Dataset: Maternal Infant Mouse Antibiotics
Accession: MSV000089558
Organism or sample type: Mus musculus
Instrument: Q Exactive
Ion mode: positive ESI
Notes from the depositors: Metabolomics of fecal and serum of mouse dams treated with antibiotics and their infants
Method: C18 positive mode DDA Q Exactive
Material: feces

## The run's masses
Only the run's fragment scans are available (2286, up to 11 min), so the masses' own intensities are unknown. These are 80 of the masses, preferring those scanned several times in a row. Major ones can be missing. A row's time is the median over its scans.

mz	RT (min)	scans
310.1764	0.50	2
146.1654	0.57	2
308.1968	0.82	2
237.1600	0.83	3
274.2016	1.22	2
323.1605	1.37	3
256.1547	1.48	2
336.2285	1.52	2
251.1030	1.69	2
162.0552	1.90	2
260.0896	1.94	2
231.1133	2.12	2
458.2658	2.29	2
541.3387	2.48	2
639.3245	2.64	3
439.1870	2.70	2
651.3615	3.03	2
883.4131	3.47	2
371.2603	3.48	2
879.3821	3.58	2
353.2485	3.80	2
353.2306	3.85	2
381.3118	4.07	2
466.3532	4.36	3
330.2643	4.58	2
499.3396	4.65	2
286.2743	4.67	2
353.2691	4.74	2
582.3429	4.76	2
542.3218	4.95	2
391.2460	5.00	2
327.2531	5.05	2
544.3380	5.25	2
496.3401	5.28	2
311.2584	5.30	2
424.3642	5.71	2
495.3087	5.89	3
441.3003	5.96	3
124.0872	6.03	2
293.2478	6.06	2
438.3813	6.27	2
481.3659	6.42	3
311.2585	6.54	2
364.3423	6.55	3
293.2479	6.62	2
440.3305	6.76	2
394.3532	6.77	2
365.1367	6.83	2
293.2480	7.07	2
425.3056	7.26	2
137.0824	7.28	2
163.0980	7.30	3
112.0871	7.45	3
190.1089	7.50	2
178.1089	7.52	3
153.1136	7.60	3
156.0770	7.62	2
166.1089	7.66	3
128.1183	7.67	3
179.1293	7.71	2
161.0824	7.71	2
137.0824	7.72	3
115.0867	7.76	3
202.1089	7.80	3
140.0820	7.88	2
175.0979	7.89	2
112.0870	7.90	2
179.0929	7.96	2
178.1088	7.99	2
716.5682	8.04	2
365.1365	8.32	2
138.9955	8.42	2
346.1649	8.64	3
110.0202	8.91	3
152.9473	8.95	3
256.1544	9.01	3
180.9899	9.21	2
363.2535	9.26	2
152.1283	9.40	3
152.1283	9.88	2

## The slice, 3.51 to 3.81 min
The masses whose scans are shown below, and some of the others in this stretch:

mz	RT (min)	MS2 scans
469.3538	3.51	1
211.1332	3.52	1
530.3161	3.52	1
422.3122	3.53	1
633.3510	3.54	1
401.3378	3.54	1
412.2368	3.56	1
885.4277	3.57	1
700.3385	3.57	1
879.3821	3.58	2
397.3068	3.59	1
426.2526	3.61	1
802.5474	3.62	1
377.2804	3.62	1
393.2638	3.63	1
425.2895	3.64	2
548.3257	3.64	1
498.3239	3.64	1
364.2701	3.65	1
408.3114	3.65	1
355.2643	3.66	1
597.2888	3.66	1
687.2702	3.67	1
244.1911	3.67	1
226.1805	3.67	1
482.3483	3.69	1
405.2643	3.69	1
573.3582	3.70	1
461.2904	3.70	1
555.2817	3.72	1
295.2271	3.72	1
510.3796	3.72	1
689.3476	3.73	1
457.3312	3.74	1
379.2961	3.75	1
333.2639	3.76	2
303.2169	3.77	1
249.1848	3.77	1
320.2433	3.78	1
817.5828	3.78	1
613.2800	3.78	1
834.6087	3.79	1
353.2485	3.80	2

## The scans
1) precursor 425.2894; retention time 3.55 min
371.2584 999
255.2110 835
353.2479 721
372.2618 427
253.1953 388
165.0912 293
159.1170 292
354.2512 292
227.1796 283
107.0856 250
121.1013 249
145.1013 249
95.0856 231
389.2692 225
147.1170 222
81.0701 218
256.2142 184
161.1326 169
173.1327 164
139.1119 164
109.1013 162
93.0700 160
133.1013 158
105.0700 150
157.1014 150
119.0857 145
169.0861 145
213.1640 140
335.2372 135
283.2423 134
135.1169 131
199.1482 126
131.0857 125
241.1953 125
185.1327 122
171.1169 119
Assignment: Ion C24H41O6+, likely [M+H]+ of C24H40O6; structure open.
Peaks:
389.2692 = C24H37O4+ loss of 2 H2O
371.2584 = C24H35O3+ loss of 3 H2O
353.2479 = C24H33O2+
335.2372 = C24H31O+
283.2423 = C21H31+
227.1796 = C17H23+
213.1640 = C16H21+
199.1482 = C15H19+
185.1327 = C14H17+
173.1327 = C13H17+
171.1169 = C13H15+
169.0861 = C9H13O3+
165.0912 = C10H13O2+
161.1326 = C12H17+
159.1170 = C12H15+
157.1014 = C12H13+
147.1170 = C11H15+
145.1013 = C11H13+
139.1119 = C9H15O+
135.1169 = C10H15+
133.1013 = C10H13+
131.0857 = C10H11+
119.0857 = C9H11+
109.1013 = C8H13+
107.0856 = C8H11+
105.0700 = C8H9+
95.0856 = C7H11+
93.0700 = C7H9+
81.0701 = C6H9+

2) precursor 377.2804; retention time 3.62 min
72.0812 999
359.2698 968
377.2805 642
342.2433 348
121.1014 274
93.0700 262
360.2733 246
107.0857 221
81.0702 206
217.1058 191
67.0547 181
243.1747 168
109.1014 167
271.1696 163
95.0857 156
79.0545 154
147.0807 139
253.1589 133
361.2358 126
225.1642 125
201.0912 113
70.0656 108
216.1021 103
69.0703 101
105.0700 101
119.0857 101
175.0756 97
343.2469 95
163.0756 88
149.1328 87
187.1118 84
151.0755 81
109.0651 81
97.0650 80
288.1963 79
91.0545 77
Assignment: Ion C22H37N2O3+, likely [M+H]+ of C22H36N2O3; structure open.
Peaks:
377.2805 = C22H37N2O3+ precursor
359.2698 = C22H35N2O2+ loss of H2O
342.2433 = C22H32NO2+ loss of H2O + NH3
288.1963 = C18H26NO2+ loss of C4H11NO
243.1747 = C17H23O+ loss of C5H14N2O2
201.0912 = C13H13O2+
187.1118 = C13H15O+ loss of C9H22N2O2
175.0756 = C11H11O2+
163.0756 = C10H11O2+
151.0755 = C9H11O2+
149.1328 = C11H17+
147.0807 = C10H11O+
119.0857 = C9H11+
109.1014 = C8H13+
109.0651 = C7H9O+
107.0857 = C8H11+
105.0700 = C8H9+
97.0650 = C6H9O+
95.0857 = C7H11+
93.0700 = C7H9+
91.0545 = C7H7+
81.0702 = C6H9+
79.0545 = C6H7+
72.0812 = C4H10N+
70.0656 = C4H8N+
69.0703 = C5H9+
67.0547 = C5H7+

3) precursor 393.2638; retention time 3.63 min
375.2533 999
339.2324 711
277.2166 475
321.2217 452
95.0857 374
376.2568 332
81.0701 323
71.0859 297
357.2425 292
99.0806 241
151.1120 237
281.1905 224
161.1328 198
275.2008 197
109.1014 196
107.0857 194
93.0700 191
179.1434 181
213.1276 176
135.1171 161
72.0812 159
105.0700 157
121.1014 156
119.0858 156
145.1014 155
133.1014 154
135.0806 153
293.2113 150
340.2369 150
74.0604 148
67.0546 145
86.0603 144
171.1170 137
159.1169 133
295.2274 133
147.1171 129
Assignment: Ion formula C23H37O5+; adduct and structure open.
Peaks:
375.2533 = C23H35O4+ loss of H2O
357.2425 = C23H33O3+ loss of 2 H2O
339.2324 = C23H31O2+ loss of 3 H2O
321.2217 = C23H29O+
295.2274 = C18H31O3+ loss of C5H6O2
293.2113 = C18H29O3+ loss of C5H8O2
281.1905 = C20H25O+
277.2166 = C18H29O2+ loss of C5H8O3
275.2008 = C18H27O2+ loss of C5H10O3
213.1276 = C15H17O+
179.1434 = C12H19O+
171.1170 = C13H15+
161.1328 = C12H17+
159.1169 = C12H15+
151.1120 = C10H15O+
147.1171 = C11H15+
145.1014 = C11H13+
135.1171 = C10H15+
135.0806 = C9H11O+
133.1014 = C10H13+
119.0858 = C9H11+
109.1014 = C8H13+
107.0857 = C8H11+
105.0700 = C8H9+
99.0806 = C6H11O+
95.0857 = C7H11+
93.0700 = C7H9+
81.0701 = C6H9+
71.0859 = C5H11+
67.0546 = C5H7+

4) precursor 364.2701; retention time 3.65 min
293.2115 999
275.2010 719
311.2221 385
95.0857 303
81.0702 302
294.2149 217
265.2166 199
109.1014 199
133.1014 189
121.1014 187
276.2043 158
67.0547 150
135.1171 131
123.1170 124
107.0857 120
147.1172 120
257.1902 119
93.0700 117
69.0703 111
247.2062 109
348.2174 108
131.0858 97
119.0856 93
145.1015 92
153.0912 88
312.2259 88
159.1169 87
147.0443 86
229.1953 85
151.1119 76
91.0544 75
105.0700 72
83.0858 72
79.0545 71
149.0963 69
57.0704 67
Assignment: Ion C18H38NO6+, likely [M+NH4]+ of C18H34O6; structure open.
Possible structures for C18H34O6 [M+NH4]+ (probability):
Phloionic acid, O=C(O)CCCCCCCC(O)C(O)CCCCCCCC(=O)O 46%
none of these 54%
Peaks:
311.2221 = C18H31O4+ loss of 2 H2O + NH3
293.2115 = C18H29O3+
275.2010 = C18H27O2+
265.2166 = C17H29O2+
247.2062 = C17H27O+
229.1953 = C17H25+
159.1169 = C12H15+
153.0912 = C9H13O2+
151.1119 = C10H15O+
149.0963 = C10H13O+
147.1172 = C11H15+
147.0443 = C9H7O2+
145.1015 = C11H13+
135.1171 = C10H15+
133.1014 = C10H13+
131.0858 = C10H11+
123.1170 = C9H15+
119.0856 = C9H11+
109.1014 = C8H13+
107.0857 = C8H11+
105.0700 = C8H9+
95.0857 = C7H11+
93.0700 = C7H9+
91.0544 = C7H7+
83.0858 = C6H11+
81.0702 = C6H9+
79.0545 = C6H7+
69.0703 = C5H9+
67.0547 = C5H7+
57.0704 = C4H9+

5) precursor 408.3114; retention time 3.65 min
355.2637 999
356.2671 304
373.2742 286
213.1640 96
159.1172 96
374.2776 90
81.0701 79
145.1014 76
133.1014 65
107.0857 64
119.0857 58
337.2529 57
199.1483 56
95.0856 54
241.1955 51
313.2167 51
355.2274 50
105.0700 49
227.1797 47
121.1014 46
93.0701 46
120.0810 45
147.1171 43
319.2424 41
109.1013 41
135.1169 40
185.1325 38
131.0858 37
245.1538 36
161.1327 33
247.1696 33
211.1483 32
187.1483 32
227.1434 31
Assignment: [M+NH4]+ of C24H38O4; a weak lead is 7alpha-hydroxy-3-oxo-5beta-cholan-24-oate, CC(CCC(=O)O)C1CCC2C3C(O)CC4CC(=O)CCC4(C)C3CCC12C or something close to it. Likely class: Steroids and steroid derivatives.
Peaks:
373.2742 = C24H37O3+ loss of H2O + NH3
355.2637 = C24H35O2+ loss of 2 H2O + NH3
337.2529 = C24H33O+
319.2424 = C24H31+
313.2167 = C21H29O2+
213.1640 = C16H21+
199.1483 = C15H19+
159.1172 = C12H15+
147.1171 = C11H15+
145.1014 = C11H13+
133.1014 = C10H13+
119.0857 = C9H11+
109.1013 = C8H13+
107.0857 = C8H11+
105.0700 = C8H9+
95.0856 = C7H11+
93.0701 = C7H9+
81.0701 = C6H9+

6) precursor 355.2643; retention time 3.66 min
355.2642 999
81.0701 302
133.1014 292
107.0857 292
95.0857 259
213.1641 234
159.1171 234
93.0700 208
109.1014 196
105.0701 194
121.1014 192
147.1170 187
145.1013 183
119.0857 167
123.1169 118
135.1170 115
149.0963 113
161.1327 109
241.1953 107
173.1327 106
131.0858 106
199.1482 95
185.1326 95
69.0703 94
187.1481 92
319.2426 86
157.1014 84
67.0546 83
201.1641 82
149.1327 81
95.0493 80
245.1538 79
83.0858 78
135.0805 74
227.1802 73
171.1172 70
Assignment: Appears at about the same time as scan 5, and together they fit one molecule, C24H38O4, as [M+NH4]+ there and [M+H-2H2O]+ here. That would make the ion C24H35O2+.
Peaks:
355.2642 = C24H35O2+ precursor
319.2426 = C24H31+ loss of 2 H2O
245.1538 = C16H21O2+ loss of C8H14
241.1953 = C18H25+ loss of C6H10O2
227.1802 = C17H23+ loss of C7H12O2
213.1641 = C16H21+ loss of C8H14O2
201.1641 = C15H21+ loss of C9H14O2
199.1482 = C15H19+ loss of C9H16O2
187.1481 = C14H19+ loss of C10H16O2
185.1326 = C14H17+ loss of C10H18O2
173.1327 = C13H17+ loss of C11H18O2
171.1172 = C13H15+ loss of C11H20O2
161.1327 = C12H17+ loss of C12H18O2
159.1171 = C12H15+ loss of C12H20O2
157.1014 = C12H13+ loss of C12H22O2
149.1327 = C11H17+
149.0963 = C10H13O+
147.1170 = C11H15+
145.1013 = C11H13+
135.1170 = C10H15+
135.0805 = C9H11O+
133.1014 = C10H13+
131.0858 = C10H11+
123.1169 = C9H15+
119.0857 = C9H11+
109.1014 = C8H13+
107.0857 = C8H11+
105.0701 = C8H9+
95.0857 = C7H11+
95.0493 = C6H7O+
93.0700 = C7H9+
83.0858 = C6H11+
81.0701 = C6H9+
69.0703 = C5H9+
67.0546 = C5H7+

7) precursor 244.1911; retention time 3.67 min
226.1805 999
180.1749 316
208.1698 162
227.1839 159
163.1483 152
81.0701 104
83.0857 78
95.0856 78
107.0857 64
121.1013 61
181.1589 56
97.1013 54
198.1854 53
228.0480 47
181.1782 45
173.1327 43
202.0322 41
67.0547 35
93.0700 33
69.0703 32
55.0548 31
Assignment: Ion C13H26NO3+, likely [M+H]+ of C13H25NO3; structure open.
Possible structures for C13H25NO3 [M+H]+ (probability):
13-amino-13-oxotridecanoic acid, NC(=O)CCCCCCCCCCCC(=O)O (in silico) 21%
none of these 79%
Peaks:
226.1805 = C13H24NO2+ loss of H2O
208.1698 = C13H22NO+ loss of 2 H2O
198.1854 = C12H24NO+ loss of CH2O2
181.1589 = C12H21O+ loss of CH5NO2
180.1749 = C12H22N+ loss of CH2O2 + H2O
173.1327 = C13H17+
163.1483 = C12H19+
107.0857 = C8H11+
97.1013 = C7H13+ loss of C6H13NO3
95.0856 = C7H11+ loss of C6H15NO3
83.0857 = C6H11+ loss of C7H15NO3
81.0701 = C6H9+ loss of C7H17NO3

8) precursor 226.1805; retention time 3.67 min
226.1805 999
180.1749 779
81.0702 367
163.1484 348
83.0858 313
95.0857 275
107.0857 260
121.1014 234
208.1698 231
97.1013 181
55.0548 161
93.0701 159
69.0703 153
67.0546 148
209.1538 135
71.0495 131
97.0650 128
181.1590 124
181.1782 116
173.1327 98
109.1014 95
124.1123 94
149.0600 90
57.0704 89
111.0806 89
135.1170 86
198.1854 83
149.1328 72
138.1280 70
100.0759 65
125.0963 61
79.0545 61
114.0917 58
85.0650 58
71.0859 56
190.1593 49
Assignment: Elutes with scan 7, and the two masses fit one molecule, C13H25NO3, as [M+H]+ there and [M+H-H2O]+ here. The ion is then C13H24NO2+.
Peaks:
226.1805 = C13H24NO2+ precursor
181.1590 = C12H21O+ loss of CH3NO
180.1749 = C12H22N+ loss of CH2O2
163.1484 = C12H19+ loss of CH5NO2
138.1280 = C9H16N+ loss of C4H8O2
135.1170 = C10H15+ loss of C3H9NO2
125.0963 = C8H13O+ loss of C5H11NO
124.1123 = C8H14N+ loss of C5H10O2
114.0917 = C6H12NO+ loss of C7H12O
111.0806 = C7H11O+ loss of C6H13NO
109.1014 = C8H13+ loss of C5H11NO2
107.0857 = C8H11+ loss of C5H13NO2
100.0759 = C5H10NO+ loss of C8H14O
97.1013 = C7H13+ loss of C6H11NO2
97.0650 = C6H9O+ loss of C7H15NO
95.0857 = C7H11+ loss of C6H13NO2
93.0701 = C7H9+ loss of C6H15NO2
85.0650 = C5H9O+ loss of C8H15NO
83.0858 = C6H11+ loss of C7H13NO2
81.0702 = C6H9+ loss of C7H15NO2
79.0545 = C6H7+ loss of C7H17NO2
71.0859 = C5H11+ loss of C8H13NO2
71.0495 = C4H7O+ loss of C9H17NO
69.0703 = C5H9+ loss of C8H15NO2
67.0546 = C5H7+ loss of C8H17NO2
57.0704 = C4H9+ loss of C9H15NO2
55.0548 = C4H7+ loss of C9H17NO2

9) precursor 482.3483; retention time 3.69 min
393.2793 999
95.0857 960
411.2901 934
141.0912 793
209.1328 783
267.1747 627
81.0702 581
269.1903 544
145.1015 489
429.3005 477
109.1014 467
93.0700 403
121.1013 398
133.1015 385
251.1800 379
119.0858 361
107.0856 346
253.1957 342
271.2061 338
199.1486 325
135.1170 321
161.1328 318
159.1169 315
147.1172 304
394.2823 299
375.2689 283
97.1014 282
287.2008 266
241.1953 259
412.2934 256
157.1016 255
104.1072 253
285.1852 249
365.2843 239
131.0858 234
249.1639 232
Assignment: Ion formula C27H48NO6+; adduct and structure open.
Peaks:
429.3005 = C27H41O4+ loss of 2 H2O + NH3
411.2901 = C27H39O3+
393.2793 = C27H37O2+
365.2843 = C26H37O+
253.1957 = C19H25+
251.1800 = C19H23+
249.1639 = C19H21+
241.1953 = C18H25+
209.1328 = C16H17+
199.1486 = C15H19+
161.1328 = C12H17+
159.1169 = C12H15+
157.1016 = C12H13+
147.1172 = C11H15+
145.1015 = C11H13+
141.0912 = C8H13O2+
135.1170 = C10H15+
133.1015 = C10H13+
131.0858 = C10H11+
119.0858 = C9H11+
109.1014 = C8H13+
107.0856 = C8H11+
97.1014 = C7H13+
95.0857 = C7H11+
93.0700 = C7H9+
81.0702 = C6H9+

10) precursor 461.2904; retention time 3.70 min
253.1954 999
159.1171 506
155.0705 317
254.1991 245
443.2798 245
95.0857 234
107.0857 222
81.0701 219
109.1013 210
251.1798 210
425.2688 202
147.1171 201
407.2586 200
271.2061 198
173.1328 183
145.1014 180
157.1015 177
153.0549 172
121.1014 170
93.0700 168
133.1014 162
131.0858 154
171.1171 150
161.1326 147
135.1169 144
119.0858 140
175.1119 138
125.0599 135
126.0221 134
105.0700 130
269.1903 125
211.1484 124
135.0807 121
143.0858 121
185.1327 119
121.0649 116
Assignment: Ion formula C27H41O6+; adduct and structure open.
Peaks:
443.2798 = C27H39O5+ loss of H2O
425.2688 = C27H37O4+ loss of 2 H2O
407.2586 = C27H35O3+ loss of 3 H2O
271.2061 = C19H27O+ loss of C8H14O5
269.1903 = C19H25O+ loss of C8H16O5
253.1954 = C19H25+
251.1798 = C19H23+
211.1484 = C16H19+
185.1327 = C14H17+
175.1119 = C12H15O+
173.1328 = C13H17+
171.1171 = C13H15+
161.1326 = C12H17+
159.1171 = C12H15+
157.1015 = C12H13+
155.0705 = C8H11O3+
153.0549 = C8H9O3+
147.1171 = C11H15+
145.1014 = C11H13+
143.0858 = C11H11+
135.1169 = C10H15+
135.0807 = C9H11O+
133.1014 = C10H13+
131.0858 = C10H11+
125.0599 = C7H9O2+
121.0649 = C8H9O+
119.0858 = C9H11+
109.1013 = C8H13+
107.0857 = C8H11+
105.0700 = C8H9+
95.0857 = C7H11+
93.0700 = C7H9+
81.0701 = C6H9+

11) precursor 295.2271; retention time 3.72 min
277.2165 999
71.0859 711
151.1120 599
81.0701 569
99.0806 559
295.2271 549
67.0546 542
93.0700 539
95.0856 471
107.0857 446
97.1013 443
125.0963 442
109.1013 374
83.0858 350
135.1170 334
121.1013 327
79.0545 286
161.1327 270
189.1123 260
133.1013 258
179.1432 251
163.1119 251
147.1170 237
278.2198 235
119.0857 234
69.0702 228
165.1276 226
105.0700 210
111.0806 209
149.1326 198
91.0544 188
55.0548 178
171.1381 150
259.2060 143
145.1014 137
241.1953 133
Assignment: Ion formula C18H31O3+; adduct and structure open.
Peaks:
295.2271 = C18H31O3+ precursor
277.2165 = C18H29O2+ loss of H2O
259.2060 = C18H27O+ loss of 2 H2O
241.1953 = C18H25+ loss of 3 H2O
179.1432 = C12H19O+ loss of C6H12O2
171.1381 = C10H19O2+ loss of C8H12O
165.1276 = C11H17O+ loss of C7H14O2
163.1119 = C11H15O+ loss of C7H16O2
161.1327 = C12H17+ loss of C6H14O3
151.1120 = C10H15O+ loss of C8H16O2
149.1326 = C11H17+ loss of C7H14O3
147.1170 = C11H15+ loss of C7H16O3
145.1014 = C11H13+
135.1170 = C10H15+ loss of C8H16O3
133.1013 = C10H13+ loss of C8H18O3
125.0963 = C8H13O+ loss of C10H18O2
119.0857 = C9H11+ loss of C9H20O3
111.0806 = C7H11O+ loss of C11H20O2
109.1013 = C8H13+ loss of C10H18O3
107.0857 = C8H11+ loss of C10H20O3
105.0700 = C8H9+ loss of C10H22O3
99.0806 = C6H11O+ loss of C12H20O2
97.1013 = C7H13+ loss of C11H18O3
95.0856 = C7H11+
93.0700 = C7H9+
91.0544 = C7H7+
83.0858 = C6H11+
81.0701 = C6H9+
79.0545 = C6H7+
71.0859 = C5H11+
69.0702 = C5H9+
67.0546 = C5H7+
55.0548 = C4H7+

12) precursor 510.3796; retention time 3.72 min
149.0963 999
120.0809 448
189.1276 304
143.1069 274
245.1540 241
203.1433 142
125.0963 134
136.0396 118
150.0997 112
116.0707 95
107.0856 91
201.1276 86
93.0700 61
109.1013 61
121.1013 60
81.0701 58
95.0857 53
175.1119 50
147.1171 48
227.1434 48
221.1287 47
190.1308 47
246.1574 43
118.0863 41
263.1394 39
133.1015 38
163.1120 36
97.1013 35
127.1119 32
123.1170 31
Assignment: Tentative composition C29H52NO6+.
Peaks:
245.1540 = C16H21O2+
227.1434 = C16H19O+
203.1433 = C14H19O+
201.1276 = C14H17O+
189.1276 = C13H17O+
175.1119 = C12H15O+
149.0963 = C10H13O+
147.1171 = C11H15+
143.1069 = C8H15O2+
125.0963 = C8H13O+
109.1013 = C8H13+
107.0856 = C8H11+
95.0857 = C7H11+
93.0700 = C7H9+
81.0701 = C6H9+

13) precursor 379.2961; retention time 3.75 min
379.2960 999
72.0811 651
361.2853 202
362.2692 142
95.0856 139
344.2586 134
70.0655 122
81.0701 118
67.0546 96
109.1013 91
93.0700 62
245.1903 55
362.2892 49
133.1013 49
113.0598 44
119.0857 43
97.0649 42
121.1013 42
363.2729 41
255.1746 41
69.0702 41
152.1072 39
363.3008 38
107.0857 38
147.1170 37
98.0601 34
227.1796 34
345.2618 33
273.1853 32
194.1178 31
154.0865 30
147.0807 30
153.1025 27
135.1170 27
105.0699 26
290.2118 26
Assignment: Ion C22H39N2O3+, likely [M+H]+ of C22H38N2O3; structure open.
Peaks:
379.2960 = C22H39N2O3+ precursor
362.2692 = C22H36NO3+ loss of NH3
361.2853 = C22H37N2O2+ loss of H2O
344.2586 = C22H34NO2+ loss of H2O + NH3
245.1903 = C17H25O+ loss of C5H14N2O2
194.1178 = C11H16NO2+ loss of C11H23NO
154.0865 = C8H12NO2+
153.1025 = C8H13N2O+
152.1072 = C9H14NO+
147.1170 = C11H15+
147.0807 = C10H11O+
135.1170 = C10H15+
133.1013 = C10H13+
119.0857 = C9H11+
113.0598 = C6H9O2+
109.1013 = C8H13+
107.0857 = C8H11+
105.0699 = C8H9+
98.0601 = C5H8NO+
97.0649 = C6H9O+
95.0856 = C7H11+
93.0700 = C7H9+
81.0701 = C6H9+
72.0811 = C4H10N+
70.0655 = C4H8N+
69.0702 = C5H9+
67.0546 = C5H7+

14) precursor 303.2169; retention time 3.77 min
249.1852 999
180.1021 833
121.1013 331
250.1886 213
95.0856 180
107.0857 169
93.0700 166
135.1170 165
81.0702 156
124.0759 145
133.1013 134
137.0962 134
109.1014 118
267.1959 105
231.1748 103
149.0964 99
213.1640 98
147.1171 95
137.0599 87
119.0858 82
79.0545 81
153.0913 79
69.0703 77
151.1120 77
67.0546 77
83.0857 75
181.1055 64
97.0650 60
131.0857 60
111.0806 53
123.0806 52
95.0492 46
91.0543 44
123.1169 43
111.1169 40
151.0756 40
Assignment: Ion C16H31O5+, likely [M+H]+ of C16H30O5; structure open.
Peaks:
267.1959 = C16H27O3+ loss of 2 H2O
249.1852 = C16H25O2+ loss of 3 H2O
231.1748 = C16H23O+
213.1640 = C16H21+
153.0913 = C9H13O2+
151.1120 = C10H15O+
149.0964 = C10H13O+
147.1171 = C11H15+
137.0962 = C9H13O+
137.0599 = C8H9O2+
135.1170 = C10H15+
133.1013 = C10H13+
131.0857 = C10H11+
123.1169 = C9H15+ loss of C7H16O5
123.0806 = C8H11O+
119.0858 = C9H11+
111.1169 = C8H15+ loss of C8H16O5
111.0806 = C7H11O+ loss of C9H20O4
109.1014 = C8H13+ loss of C8H18O5
107.0857 = C8H11+
97.0650 = C6H9O+
95.0856 = C7H11+
95.0492 = C6H7O+
93.0700 = C7H9+
91.0543 = C7H7+
83.0857 = C6H11+
81.0702 = C6H9+
79.0545 = C6H7+
69.0703 = C5H9+
67.0546 = C5H7+

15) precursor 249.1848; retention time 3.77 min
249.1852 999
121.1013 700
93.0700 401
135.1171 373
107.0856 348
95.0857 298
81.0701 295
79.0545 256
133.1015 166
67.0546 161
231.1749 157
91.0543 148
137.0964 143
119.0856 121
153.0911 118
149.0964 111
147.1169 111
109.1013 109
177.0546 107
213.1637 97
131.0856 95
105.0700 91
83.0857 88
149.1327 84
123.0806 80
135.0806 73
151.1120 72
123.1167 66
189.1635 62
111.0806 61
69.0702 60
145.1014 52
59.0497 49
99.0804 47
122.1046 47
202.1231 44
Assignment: Ion formula C16H25O2+; adduct and structure open.
Peaks:
249.1852 = C16H25O2+ precursor
231.1749 = C16H23O+ loss of H2O
213.1637 = C16H21+ loss of 2 H2O
189.1635 = C14H21+ loss of C2H4O2
153.0911 = C9H13O2+ loss of C7H12
151.1120 = C10H15O+ loss of C6H10O
149.1327 = C11H17+ loss of C5H8O2
149.0964 = C10H13O+ loss of C6H12O
147.1169 = C11H15+ loss of C5H10O2
145.1014 = C11H13+ loss of C5H12O2
137.0964 = C9H13O+ loss of C7H12O
135.1171 = C10H15+ loss of C6H10O2
135.0806 = C9H11O+ loss of C7H14O
133.1015 = C10H13+ loss of C6H12O2
131.0856 = C10H11+ loss of C6H14O2
123.1167 = C9H15+ loss of C7H10O2
123.0806 = C8H11O+ loss of C8H14O
119.0856 = C9H11+ loss of C7H14O2
111.0806 = C7H11O+ loss of C9H14O
109.1013 = C8H13+ loss of C8H12O2
107.0856 = C8H11+ loss of C8H14O2
105.0700 = C8H9+ loss of C8H16O2
99.0804 = C6H11O+ loss of C10H14O
95.0857 = C7H11+ loss of C9H14O2
93.0700 = C7H9+ loss of C9H16O2
91.0543 = C7H7+ loss of C9H18O2
83.0857 = C6H11+ loss of C10H14O2
81.0701 = C6H9+ loss of C10H16O2
79.0545 = C6H7+ loss of C10H18O2
69.0702 = C5H9+ loss of C11H16O2
67.0546 = C5H7+ loss of C11H18O2
59.0497 = C3H7O+ loss of C13H18O

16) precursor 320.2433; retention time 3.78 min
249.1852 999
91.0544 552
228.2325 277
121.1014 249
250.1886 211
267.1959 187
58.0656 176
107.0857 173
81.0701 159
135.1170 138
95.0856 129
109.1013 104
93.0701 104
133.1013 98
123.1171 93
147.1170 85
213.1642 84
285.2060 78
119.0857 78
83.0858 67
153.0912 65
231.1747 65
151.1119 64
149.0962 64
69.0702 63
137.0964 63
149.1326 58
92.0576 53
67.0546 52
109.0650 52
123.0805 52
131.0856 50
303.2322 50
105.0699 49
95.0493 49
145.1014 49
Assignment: Comes out with scan 14, and the two masses fit one molecule, C16H30O5, as [M+H]+ there and [M+NH4]+ here. That would make the ion C16H34NO5+.
Peaks:
285.2060 = C16H29O4+ loss of H2O + NH3
267.1959 = C16H27O3+ loss of 2 H2O + NH3
249.1852 = C16H25O2+
231.1747 = C16H23O+
228.2325 = C14H30NO+ loss of C2H4O4
153.0912 = C9H13O2+
151.1119 = C10H15O+
149.1326 = C11H17+
149.0962 = C10H13O+
147.1170 = C11H15+
145.1014 = C11H13+
137.0964 = C9H13O+
135.1170 = C10H15+
133.1013 = C10H13+
131.0856 = C10H11+
123.1171 = C9H15+
123.0805 = C8H11O+
119.0857 = C9H11+
109.1013 = C8H13+
109.0650 = C7H9O+
107.0857 = C8H11+
105.0699 = C8H9+
95.0856 = C7H11+
95.0493 = C6H7O+
93.0701 = C7H9+
91.0544 = C7H7+
83.0858 = C6H11+
81.0701 = C6H9+
69.0702 = C5H9+
67.0546 = C5H7+

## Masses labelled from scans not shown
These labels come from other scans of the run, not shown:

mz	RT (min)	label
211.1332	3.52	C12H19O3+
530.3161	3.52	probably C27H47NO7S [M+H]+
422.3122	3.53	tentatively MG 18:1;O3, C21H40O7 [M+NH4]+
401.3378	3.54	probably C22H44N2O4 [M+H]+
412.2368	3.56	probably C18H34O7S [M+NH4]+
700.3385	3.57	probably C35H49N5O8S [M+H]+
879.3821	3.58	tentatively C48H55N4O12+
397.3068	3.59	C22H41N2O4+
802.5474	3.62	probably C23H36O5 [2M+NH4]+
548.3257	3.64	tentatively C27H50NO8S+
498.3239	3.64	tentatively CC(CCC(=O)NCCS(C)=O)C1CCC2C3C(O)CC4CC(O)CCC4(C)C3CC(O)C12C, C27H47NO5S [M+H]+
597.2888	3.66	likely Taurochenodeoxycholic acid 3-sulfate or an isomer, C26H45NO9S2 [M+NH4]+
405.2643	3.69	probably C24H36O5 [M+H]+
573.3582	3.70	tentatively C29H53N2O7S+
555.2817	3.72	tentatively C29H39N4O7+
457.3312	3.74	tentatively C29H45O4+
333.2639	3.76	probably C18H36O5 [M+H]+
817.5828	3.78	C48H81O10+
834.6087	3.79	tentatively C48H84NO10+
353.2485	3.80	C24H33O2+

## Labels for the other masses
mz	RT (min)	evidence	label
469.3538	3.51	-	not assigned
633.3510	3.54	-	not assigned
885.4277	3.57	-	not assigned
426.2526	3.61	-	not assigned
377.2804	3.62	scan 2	probably C22H36N2O3 [M+H]+
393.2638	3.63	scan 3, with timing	probably [M+H]+ of the molecule that gives 802.5474 (C23H36O5)
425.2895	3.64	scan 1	probably C24H40O6 [M+H]+
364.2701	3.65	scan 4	probably C18H34O6 [M+NH4]+
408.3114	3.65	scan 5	tentatively 7alpha-hydroxy-3-oxo-5beta-cholan-24-oate or an isomer, C24H38O4 [M+NH4]+
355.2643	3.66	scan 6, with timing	probably [M+H-2H2O]+ of the molecule that gives 408.3114 (tentatively 7alpha-hydroxy-3-oxo-5beta-cholan-24-oate or an isomer)
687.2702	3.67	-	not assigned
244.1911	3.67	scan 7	probably C13H25NO3 [M+H]+
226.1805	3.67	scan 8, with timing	probably [M+H-H2O]+ of the molecule that gives 244.1911 (C13H25NO3)
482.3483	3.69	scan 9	C27H48NO6+
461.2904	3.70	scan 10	C27H41O6+
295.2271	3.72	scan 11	C18H31O3+
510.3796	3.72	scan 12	tentatively C29H52NO6+
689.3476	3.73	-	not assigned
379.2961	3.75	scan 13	probably C22H38N2O3 [M+H]+
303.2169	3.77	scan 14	probably C16H30O5 [M+H]+
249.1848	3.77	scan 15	C16H25O2+
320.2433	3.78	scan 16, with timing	probably [M+NH4]+ of the molecule that gives 303.2169 (C16H30O5)
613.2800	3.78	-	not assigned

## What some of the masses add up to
- At 3.62 min, 2 masses probably come from one molecule, C23H36O5: 802.5474 [2M+NH4]+ and 393.2638 [M+H]+.
- At 3.65 min, 2 masses probably come from one molecule, tentatively 7alpha-hydroxy-3-oxo-5beta-cholan-24-oate or an isomer (C24H38O4): 408.3114 [M+NH4]+ and 355.2643 [M+H-2H2O]+.
- At 3.67 min, 2 masses probably come from one molecule, C13H25NO3: 244.1911 [M+H]+ and 226.1805 [M+H-H2O]+.
- At 3.77 min, 2 masses probably come from one molecule, C16H30O5: 303.2169 [M+H]+ and 320.2433 [M+NH4]+.